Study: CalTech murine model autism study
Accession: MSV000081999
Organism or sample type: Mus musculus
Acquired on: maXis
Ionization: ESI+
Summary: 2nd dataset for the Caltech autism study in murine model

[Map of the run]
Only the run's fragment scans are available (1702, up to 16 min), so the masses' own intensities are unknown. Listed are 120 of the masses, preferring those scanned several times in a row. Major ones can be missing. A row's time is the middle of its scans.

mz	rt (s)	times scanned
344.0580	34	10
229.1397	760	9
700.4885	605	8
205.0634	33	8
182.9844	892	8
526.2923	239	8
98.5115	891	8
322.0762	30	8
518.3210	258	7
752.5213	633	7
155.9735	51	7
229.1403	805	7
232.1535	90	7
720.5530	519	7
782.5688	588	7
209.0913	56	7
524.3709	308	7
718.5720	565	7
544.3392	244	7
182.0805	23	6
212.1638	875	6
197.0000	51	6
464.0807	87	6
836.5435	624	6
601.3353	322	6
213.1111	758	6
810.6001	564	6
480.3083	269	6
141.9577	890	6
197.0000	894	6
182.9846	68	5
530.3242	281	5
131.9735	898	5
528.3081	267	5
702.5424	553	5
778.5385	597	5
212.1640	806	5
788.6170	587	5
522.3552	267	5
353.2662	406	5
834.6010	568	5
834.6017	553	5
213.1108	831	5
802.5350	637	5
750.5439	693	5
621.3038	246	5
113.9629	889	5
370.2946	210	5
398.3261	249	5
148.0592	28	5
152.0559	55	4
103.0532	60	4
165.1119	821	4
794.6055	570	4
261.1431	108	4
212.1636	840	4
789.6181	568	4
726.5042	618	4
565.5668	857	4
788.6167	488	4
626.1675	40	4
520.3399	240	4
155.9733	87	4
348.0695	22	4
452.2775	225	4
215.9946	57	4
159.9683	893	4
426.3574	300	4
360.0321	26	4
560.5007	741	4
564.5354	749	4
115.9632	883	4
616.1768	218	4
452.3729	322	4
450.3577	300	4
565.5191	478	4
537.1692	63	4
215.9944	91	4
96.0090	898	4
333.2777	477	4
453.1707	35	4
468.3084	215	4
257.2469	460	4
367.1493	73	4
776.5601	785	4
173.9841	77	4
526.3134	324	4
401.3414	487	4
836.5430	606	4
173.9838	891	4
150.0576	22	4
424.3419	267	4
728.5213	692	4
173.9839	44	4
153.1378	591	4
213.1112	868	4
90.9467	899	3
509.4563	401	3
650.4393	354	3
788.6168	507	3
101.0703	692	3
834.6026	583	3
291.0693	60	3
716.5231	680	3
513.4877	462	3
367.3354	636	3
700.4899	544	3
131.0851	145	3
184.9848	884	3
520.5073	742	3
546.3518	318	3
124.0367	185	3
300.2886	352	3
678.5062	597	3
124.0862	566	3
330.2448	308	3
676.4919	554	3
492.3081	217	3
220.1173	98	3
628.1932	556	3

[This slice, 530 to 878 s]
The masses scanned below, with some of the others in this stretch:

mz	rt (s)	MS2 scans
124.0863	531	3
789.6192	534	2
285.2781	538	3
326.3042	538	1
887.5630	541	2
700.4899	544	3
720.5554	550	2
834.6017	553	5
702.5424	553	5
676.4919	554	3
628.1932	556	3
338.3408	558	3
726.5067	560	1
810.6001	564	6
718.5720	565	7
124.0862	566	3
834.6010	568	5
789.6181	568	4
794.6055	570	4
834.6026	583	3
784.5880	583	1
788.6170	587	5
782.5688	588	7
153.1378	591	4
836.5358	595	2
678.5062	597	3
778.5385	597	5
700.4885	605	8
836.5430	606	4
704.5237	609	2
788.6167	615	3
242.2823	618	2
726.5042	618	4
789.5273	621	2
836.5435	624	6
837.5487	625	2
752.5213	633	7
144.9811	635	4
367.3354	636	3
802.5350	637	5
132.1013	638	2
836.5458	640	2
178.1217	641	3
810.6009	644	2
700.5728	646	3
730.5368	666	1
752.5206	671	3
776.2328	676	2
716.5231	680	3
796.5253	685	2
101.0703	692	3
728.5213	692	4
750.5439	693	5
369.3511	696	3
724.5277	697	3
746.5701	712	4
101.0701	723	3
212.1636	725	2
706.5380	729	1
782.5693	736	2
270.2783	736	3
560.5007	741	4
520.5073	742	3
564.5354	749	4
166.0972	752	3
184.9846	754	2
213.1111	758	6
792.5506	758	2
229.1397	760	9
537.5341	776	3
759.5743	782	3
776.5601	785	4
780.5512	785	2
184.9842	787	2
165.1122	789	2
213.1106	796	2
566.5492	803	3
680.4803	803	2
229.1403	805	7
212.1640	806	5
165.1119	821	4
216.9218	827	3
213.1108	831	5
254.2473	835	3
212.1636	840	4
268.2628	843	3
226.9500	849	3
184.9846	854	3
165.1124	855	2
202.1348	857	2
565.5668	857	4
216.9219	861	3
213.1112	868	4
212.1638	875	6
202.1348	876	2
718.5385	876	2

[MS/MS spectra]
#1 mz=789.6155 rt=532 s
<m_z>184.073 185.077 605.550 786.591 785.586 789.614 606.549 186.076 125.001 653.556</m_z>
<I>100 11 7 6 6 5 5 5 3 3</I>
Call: Tentatively the lipid PC 36:1 (C44H86NO8P, [M+H]+). What was isolated is the M+1 isotope of that ion.

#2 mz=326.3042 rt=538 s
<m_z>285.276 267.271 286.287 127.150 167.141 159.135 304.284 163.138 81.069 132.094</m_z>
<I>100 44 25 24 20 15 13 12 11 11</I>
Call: Composition C20H40NO2+; not identified further.
Candidates for C20H36O2 [M+NH4]+, with the chance of each:
- Sclareol, C=CC(C)(O)CCC1C(C)(O)CCC2C(C)(C)CCCC21C: 0.22
- other: 0.78
Peak formulas, by exact mass:
- 285.276 C18H37O2+
- 167.141 C11H19O+
- 132.094 C10H12+•
- 81.069 C6H9+

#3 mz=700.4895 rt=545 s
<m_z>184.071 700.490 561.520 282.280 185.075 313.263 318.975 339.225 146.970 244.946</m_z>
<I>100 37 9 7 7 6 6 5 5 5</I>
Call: PC 30:3, C38H70NO8P, [M+H]+; phosphatidylcholine by its class-specific fragments.
Peak formulas, by exact mass:
- 700.490 C38H71NO8P+ precursor
- 561.520 C37H69O3+
- 282.280 C18H36NO+

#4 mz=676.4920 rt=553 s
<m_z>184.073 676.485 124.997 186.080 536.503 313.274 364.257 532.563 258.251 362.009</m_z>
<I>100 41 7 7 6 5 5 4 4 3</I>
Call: PC 28:1, C36H70NO8P, [M+H]+; phosphatidylcholine by its class-specific fragments.
Peak formulas, by exact mass:
- 676.485 C36H71NO8P+ precursor
- 536.503 C34H66NO3+
- 313.274 C19H37O3+
- 184.073 C5H15NO4P+

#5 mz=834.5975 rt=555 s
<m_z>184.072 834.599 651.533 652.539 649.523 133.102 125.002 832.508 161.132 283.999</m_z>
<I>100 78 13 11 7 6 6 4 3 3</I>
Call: Fragments are those of a phosphatidylcholine. Mass fits PC 40:6, C48H84NO8P, as [M+H]+.
Peak formulas, by exact mass:
- 834.599 C48H85NO8P+ precursor
- 184.072 C5H15NO4P+
- 133.102 C10H13+

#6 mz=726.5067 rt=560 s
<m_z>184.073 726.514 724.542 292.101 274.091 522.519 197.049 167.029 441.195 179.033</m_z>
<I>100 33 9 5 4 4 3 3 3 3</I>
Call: PC 32:4, C40H72NO8P, [M+H]+; phosphatidylcholine by its class-specific fragments.
Peak formulas, by exact mass:
- 184.073 C5H15NO4P+

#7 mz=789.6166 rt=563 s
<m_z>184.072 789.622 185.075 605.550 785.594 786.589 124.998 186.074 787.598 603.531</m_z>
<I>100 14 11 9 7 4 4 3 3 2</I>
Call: Probably PC 36:1, C44H86NO8P, as [M+H]+. What was isolated is the M+1 isotope of that ion.

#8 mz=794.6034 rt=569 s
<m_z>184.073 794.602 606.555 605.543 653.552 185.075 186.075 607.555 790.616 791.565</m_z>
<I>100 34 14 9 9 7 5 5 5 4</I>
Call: ether phosphatidylcholine; PC O-38:5; C46H84NO7P; [M+H]+.
Peak formulas, by exact mass:
- 794.602 C46H85NO7P+ precursor
- 653.552 C43H73O4+
- 184.073 C5H15NO4P+

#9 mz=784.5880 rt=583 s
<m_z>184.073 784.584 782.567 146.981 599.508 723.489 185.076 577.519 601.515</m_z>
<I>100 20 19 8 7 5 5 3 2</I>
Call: Ion C44H83NO8P+, likely [M+H]+ of C44H82NO8P; structure open. Likely class: Glycerophospholipids.
Peak formulas, by exact mass:
- 784.584 C44H83NO8P+ precursor
- 184.073 C5H15NO4P+

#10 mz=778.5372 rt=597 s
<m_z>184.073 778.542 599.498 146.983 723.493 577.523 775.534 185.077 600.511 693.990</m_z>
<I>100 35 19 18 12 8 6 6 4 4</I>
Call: Ion C44H77NO8P+, likely [M+H]+ of C44H76NO8P; structure open. Likely class: Glycerophospholipids.
Peak formulas, by exact mass:
- 778.542 C44H77NO8P+ precursor
- 723.493 C41H72O8P+
- 599.498 C39H67O4+
- 184.073 C5H15NO4P+
- 146.983 C4H4O4P+

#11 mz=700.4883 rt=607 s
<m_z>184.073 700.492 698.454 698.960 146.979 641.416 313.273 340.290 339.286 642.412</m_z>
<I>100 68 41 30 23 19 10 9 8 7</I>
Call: Ion C38H71NO8P+, likely [M+H]+ of C38H70NO8P; structure open. Likely class: Glycerophospholipids.
Peak formulas, by exact mass:
- 700.492 C38H71NO8P+ precursor
- 642.412 C34H61NO8P+
- 641.416 C35H62O8P+
- 339.286 C21H39O3+
- 313.273 C19H37O3+
- 184.073 C5H15NO4P+

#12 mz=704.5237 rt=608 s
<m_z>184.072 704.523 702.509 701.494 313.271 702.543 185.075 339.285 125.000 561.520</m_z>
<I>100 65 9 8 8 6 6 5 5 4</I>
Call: Ion C38H75NO8P+, likely [M+H]+ of C38H74NO8P; structure open. Likely class: Glycerophospholipids.
Peak formulas, by exact mass:
- 704.523 C38H75NO8P+ precursor
- 561.520 C37H69O3+
- 313.271 C19H37O3+
- 184.072 C5H15NO4P+
- 125.000 C2H6O4P+

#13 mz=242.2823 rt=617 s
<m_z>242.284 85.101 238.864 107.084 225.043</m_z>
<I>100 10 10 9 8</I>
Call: Ion formula probably C16H36N+.

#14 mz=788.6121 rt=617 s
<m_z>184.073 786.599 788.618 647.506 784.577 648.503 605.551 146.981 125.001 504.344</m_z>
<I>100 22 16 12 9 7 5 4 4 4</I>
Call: Ion C44H87NO8P+, likely [M+H]+ of C44H86NO8P; structure open. Likely class: Glycerophospholipids.
Peak formulas, by exact mass:
- 788.618 C44H87NO8P+ precursor
- 184.073 C5H15NO4P+

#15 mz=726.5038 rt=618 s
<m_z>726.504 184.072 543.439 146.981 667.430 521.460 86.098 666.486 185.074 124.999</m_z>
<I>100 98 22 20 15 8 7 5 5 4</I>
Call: Probably PC 32:4, C40H72NO8P, as [M+H]+. This scan alone may not settle the call.
Peak formulas, by exact mass:
- 726.504 C40H73NO8P+ precursor
- 667.430 C37H64O8P+
- 666.486 C38H69NO6P+
- 543.439 C35H59O4+
- 184.072 C5H15NO4P+
- 124.999 C2H6O4P+

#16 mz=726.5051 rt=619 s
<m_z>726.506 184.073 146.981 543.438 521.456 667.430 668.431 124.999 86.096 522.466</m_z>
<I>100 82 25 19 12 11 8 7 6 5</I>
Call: Ion formula probably C40H73NO8P+. Likely class: Glycerophospholipids. This scan alone may not settle the call.
Peak formulas, by exact mass:
- 726.506 C40H73NO8P+ precursor
- 668.431 C36H63NO8P+
- 667.430 C37H64O8P+
- 543.438 C35H59O4+
- 521.456 C33H61O4+
- 184.073 C5H15NO4P+
- 124.999 C2H6O4P+
- 86.096 C5H12N+

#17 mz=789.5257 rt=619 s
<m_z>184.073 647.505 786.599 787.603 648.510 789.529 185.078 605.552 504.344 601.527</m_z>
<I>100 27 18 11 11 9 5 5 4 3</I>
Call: Ion formula probably C45H75NO8P+. What was isolated is the M+1 isotope of that ion.

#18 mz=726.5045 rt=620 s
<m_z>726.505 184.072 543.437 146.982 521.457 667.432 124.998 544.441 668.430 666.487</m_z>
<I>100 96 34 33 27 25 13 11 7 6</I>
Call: Ion formula probably C40H73NO8P+. Likely class: Glycerophospholipids. This scan alone may not settle the call.
Peak formulas, by exact mass:
- 726.505 C40H73NO8P+ precursor
- 668.430 C36H63NO8P+
- 667.432 C37H64O8P+
- 666.487 C38H69NO6P+
- 543.437 C35H59O4+
- 184.072 C5H15NO4P+

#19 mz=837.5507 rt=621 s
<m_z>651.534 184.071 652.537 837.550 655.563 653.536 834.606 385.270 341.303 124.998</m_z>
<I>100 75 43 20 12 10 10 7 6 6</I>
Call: Ion formula probably C46H79NO10P+. What was isolated is the M+1 isotope of that ion.

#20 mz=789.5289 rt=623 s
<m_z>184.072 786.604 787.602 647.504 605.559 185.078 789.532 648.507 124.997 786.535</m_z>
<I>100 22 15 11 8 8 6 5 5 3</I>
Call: Ion formula probably C45H75NO8P+. What was isolated is the M+1 isotope of that ion.

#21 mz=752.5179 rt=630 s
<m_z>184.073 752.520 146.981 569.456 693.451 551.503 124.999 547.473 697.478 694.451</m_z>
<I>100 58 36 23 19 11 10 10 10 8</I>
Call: Composition C40H76NNaO8P+; not identified further. Likely class: Glycerophospholipids. This ion alone may not settle the call.
Peak formulas, by exact mass:
- 752.520 C40H76NNaO8P+ precursor
- 551.503 C35H67O4+
- 146.981 C2H5NaO4P+

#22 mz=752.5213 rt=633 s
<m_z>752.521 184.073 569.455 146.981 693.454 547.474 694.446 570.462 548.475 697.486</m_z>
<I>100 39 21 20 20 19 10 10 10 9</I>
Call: Ion formula probably C42H75NO8P+.
Peak formulas, by exact mass:
- 752.521 C42H75NO8P+ precursor
- 694.446 C38H65NO8P+
- 548.475 C31H67NO4P+
- 184.073 C5H15NO4P+

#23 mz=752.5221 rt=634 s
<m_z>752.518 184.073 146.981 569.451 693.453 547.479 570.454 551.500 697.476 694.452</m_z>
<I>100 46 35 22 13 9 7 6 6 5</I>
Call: Ion formula probably C42H75NO8P+.
Peak formulas, by exact mass:
- 752.518 C42H75NO8P+ precursor
- 697.476 C39H70O8P+
- 694.452 C39H67O8P+•
- 551.500 C35H67O4+
- 184.073 C5H15NO4P+

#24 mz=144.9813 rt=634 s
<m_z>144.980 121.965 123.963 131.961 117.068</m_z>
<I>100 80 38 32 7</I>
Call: Likely inorganic or metal-containing ion.

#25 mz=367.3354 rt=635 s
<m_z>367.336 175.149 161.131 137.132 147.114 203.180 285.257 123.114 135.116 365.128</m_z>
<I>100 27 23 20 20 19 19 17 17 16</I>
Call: Composition C27H43+; not identified further.

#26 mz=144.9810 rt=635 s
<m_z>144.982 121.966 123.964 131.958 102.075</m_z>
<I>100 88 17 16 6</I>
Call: Likely inorganic or metal-containing ion.

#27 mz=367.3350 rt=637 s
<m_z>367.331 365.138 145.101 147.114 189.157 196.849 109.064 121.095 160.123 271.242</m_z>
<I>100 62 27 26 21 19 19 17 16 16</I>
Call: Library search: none. No confident formula. Small ions: 145.101 C11H13+.

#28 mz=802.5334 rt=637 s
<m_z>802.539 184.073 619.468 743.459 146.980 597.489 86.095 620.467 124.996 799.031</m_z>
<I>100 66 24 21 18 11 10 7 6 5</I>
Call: Ion formula probably C44H78NNaO8P+. Likely class: Glycerophospholipids.
Peak formulas, by exact mass:
- 802.539 C44H78NNaO8P+ precursor
- 743.459 C41H69NaO8P+
- 86.095 C5H12N+

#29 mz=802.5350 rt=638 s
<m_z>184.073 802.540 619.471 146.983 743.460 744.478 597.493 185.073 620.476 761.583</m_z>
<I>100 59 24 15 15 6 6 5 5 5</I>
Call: Ion C46H77NO8P+, likely [M+H]+ of C46H76NO8P; structure open. Likely class: Glycerophospholipids.
Peak formulas, by exact mass:
- 802.540 C46H77NO8P+ precursor
- 743.460 C43H68O8P+
- 184.073 C5H15NO4P+
- 146.983 C4H4O4P+

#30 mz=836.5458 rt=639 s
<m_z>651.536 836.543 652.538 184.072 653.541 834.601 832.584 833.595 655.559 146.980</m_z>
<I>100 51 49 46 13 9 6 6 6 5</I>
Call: Composition C46H79NO10P+; not identified further.

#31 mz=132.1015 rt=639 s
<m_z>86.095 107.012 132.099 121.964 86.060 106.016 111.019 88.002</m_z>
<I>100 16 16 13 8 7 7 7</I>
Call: Ion C6H14NO2+, likely [M+H]+ of C6H13NO2; structure open. This scan alone may not settle the call.
Candidates for C6H13NO2 [M+H]+, with the chance of each:
- Leucine, CC(C)CC(N)C(=O)O: 0.31
- Isoleucine, CCC(C)C(N)C(=O)O: 0.12
- other: 0.57
Peak formulas, by exact mass:
- 86.095 C5H12N+
- 86.060 C4H8NO+

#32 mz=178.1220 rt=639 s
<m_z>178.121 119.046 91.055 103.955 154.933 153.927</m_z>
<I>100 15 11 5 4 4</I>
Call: Composition C11H16NO+; not identified further.

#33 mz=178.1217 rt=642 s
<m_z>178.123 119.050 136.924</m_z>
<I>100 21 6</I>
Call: Composition C11H16NO+; not identified further. This scan alone may not settle the call.
Candidates for C11H16NO [M]+, with the chance of each:
- trimethyl(phenacyl)azanium, C[N+](C)(C)CC(=O)c1ccccc1: 0.23
- (2-formylphenyl)methyl-trimethylazanium, C[N+](C)(C)Cc1ccccc1C=O: 0.14
- [(E)-2-(4-hydroxyphenyl)ethenyl]-trimethylazanium, C[N+](C)(C)C=Cc1ccc(O)cc1: 0.10
- trimethyl-(4-methylbenzoyl)azanium, Cc1ccc(C(=O)[N+](C)(C)C)cc1: 0.04
- other: 0.49
Peak formulas, by exact mass:
- 178.123 C11H16NO+ precursor
- 119.050 C8H7O+

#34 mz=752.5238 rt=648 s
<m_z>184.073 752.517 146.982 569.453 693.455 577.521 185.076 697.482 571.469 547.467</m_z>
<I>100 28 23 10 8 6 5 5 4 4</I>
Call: Ion formula probably C40H76NNaO8P+.
Peak formulas, by exact mass:
- 752.517 C40H76NNaO8P+ precursor
- 697.482 C39H70O8P+
- 146.982 C2H5NaO4P+

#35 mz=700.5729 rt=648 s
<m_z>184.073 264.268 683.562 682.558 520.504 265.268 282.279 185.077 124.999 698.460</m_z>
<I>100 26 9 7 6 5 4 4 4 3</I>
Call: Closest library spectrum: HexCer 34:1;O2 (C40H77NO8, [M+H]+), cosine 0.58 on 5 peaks; too weak to name it. No confident formula.

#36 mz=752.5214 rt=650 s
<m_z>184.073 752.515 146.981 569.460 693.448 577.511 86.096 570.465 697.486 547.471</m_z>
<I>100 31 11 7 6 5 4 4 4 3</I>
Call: Ion formula probably C42H75NO8P+.
Peak formulas, by exact mass:
- 752.515 C42H75NO8P+ precursor
- 693.448 C39H66O8P+
- 184.073 C5H15NO4P+
- 86.096 C5H12N+

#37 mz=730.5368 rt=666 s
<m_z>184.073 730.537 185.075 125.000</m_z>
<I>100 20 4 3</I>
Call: Ion C40H77NO8P+, likely [M+H]+ of C40H76NO8P; structure open. Likely class: Glycerophospholipids.
Peak formulas, by exact mass:
- 730.537 C40H77NO8P+ precursor
- 184.073 C5H15NO4P+

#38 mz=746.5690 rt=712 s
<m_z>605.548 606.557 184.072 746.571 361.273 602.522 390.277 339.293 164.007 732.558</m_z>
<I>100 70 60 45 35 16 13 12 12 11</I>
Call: Composition C41H81NO8P+; not identified further. Likely class: Glycerophospholipids.
Peak formulas, by exact mass:
- 746.571 C41H81NO8P+ precursor
- 606.557 C35H77NO4P+
- 605.548 C39H73O4+
- 602.522 C35H73NO4P+
- 361.273 C23H37O3+
- 339.293 C24H37N+•
- 184.072 C5H15NO4P+

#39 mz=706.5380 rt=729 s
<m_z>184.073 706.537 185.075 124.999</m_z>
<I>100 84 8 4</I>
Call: Ion C38H77NO8P+, likely [M+H]+ of C38H76NO8P; structure open. Likely class: Glycerophospholipids.
Peak formulas, by exact mass:
- 706.537 C38H77NO8P+ precursor
- 184.073 C5H15NO4P+
- 124.999 C2H6O4P+

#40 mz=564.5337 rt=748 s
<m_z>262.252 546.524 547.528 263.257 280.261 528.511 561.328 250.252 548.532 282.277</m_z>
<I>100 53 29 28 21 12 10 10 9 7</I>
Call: Ion C36H70NO3+, likely [M+H]+ of C36H69NO3; structure open. Likely class: Sphingolipids.
Peak formulas, by exact mass:
- 546.524 C36H68NO2+
- 528.511 C36H66NO+
- 282.277 C18H36NO+
- 280.261 C18H34NO+
- 262.252 C18H32N+
- 250.252 C17H32N+

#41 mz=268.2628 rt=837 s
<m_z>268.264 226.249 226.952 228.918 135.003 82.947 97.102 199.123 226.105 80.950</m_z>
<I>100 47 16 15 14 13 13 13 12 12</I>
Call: Ion formula probably C17H34NO+. The call may need more than this one scan. Much of the strong signal is not assigned to this ion.

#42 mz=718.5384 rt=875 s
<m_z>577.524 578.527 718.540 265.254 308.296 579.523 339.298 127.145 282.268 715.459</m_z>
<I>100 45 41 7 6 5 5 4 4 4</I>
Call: Composition C39H77NO8P+; not identified further. This scan alone may not settle the call.

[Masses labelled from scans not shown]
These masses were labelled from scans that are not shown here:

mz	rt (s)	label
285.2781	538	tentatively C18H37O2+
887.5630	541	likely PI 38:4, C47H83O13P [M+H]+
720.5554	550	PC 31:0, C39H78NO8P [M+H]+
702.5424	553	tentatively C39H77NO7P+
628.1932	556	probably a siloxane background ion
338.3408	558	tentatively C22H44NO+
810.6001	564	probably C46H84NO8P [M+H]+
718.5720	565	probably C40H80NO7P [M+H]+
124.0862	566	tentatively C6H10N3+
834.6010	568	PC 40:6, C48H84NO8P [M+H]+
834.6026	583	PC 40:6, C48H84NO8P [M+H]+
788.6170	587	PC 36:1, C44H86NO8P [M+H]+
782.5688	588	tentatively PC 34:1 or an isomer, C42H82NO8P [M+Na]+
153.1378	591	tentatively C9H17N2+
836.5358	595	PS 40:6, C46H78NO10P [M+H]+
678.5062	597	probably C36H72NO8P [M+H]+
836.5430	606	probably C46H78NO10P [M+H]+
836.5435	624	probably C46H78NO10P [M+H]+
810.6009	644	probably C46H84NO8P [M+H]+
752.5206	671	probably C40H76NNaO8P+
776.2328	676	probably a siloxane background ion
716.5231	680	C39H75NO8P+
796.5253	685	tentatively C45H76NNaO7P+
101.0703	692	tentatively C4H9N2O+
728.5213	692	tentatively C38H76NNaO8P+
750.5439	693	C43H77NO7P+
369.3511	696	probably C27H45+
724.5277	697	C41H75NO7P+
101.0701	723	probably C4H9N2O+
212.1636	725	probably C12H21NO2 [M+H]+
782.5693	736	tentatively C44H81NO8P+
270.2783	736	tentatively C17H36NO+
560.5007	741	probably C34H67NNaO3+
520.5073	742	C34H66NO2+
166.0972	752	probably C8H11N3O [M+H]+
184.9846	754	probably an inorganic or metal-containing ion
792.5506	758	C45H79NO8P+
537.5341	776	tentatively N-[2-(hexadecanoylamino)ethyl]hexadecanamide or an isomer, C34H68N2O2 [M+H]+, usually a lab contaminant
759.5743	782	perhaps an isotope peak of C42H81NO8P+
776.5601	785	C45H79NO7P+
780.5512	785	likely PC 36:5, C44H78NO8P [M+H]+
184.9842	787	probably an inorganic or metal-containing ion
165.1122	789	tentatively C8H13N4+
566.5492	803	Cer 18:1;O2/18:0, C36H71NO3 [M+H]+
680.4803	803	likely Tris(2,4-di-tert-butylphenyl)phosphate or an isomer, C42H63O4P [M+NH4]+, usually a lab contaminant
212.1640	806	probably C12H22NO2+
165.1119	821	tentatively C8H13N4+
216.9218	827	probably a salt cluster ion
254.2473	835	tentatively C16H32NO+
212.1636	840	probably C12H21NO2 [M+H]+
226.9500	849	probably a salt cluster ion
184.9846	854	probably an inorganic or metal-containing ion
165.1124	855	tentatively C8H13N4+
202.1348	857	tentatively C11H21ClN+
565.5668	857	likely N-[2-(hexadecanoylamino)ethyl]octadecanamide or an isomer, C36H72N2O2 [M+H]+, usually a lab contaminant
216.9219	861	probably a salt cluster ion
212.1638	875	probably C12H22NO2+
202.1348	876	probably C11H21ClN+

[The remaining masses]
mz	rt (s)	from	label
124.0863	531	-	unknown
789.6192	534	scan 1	perhaps an isotope peak of C44H87NO8P+
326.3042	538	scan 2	C20H40NO2+
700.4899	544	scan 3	PC 30:3, C38H70NO8P [M+H]+
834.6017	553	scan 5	PC 40:6, C48H84NO8P [M+H]+
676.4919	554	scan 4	PC 28:1, C36H70NO8P [M+H]+
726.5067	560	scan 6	PC 32:4, C40H72NO8P [M+H]+
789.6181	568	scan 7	perhaps an isotope peak of C44H87NO8P+
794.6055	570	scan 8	PC O-38:5, C46H84NO7P [M+H]+
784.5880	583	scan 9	probably C44H82NO8P [M+H]+
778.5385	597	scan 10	probably C44H76NO8P [M+H]+
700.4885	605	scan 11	probably C38H70NO8P [M+H]+
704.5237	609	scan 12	probably C38H74NO8P [M+H]+
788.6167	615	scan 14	probably C44H86NO8P [M+H]+
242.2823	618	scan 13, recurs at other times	tentatively C16H36N+ (perhaps background, or a peak's tail)
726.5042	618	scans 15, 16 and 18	likely PC 32:4, C40H72NO8P [M+H]+
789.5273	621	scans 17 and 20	perhaps an isotope peak of C45H75NO8P+
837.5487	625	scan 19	perhaps an isotope peak of C46H79NO10P+
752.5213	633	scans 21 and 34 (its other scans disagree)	probably C40H76NNaO8P+
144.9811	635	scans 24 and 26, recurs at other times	probably an inorganic or metal-containing ion (perhaps background, or a peak's tail)
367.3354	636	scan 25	probably C27H43+
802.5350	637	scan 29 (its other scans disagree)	probably C46H76NO8P [M+H]+
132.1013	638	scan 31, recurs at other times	probably C6H13NO2 [M+H]+ (perhaps background, or a peak's tail)
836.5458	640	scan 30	probably C46H79NO10P+
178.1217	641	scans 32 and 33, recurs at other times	probably C11H16NO+ (perhaps background, or a peak's tail)
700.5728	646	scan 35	unknown
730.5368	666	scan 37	probably C40H76NO8P [M+H]+
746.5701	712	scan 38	C41H81NO8P+
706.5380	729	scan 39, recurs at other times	probably C38H76NO8P [M+H]+ (perhaps background, or a peak's tail)
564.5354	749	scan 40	probably C36H69NO3 [M+H]+
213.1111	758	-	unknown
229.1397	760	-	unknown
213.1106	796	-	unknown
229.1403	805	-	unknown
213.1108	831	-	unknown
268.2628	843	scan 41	tentatively C17H34NO+ (the spectrum may be mixed)
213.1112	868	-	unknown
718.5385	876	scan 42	probably C39H77NO8P+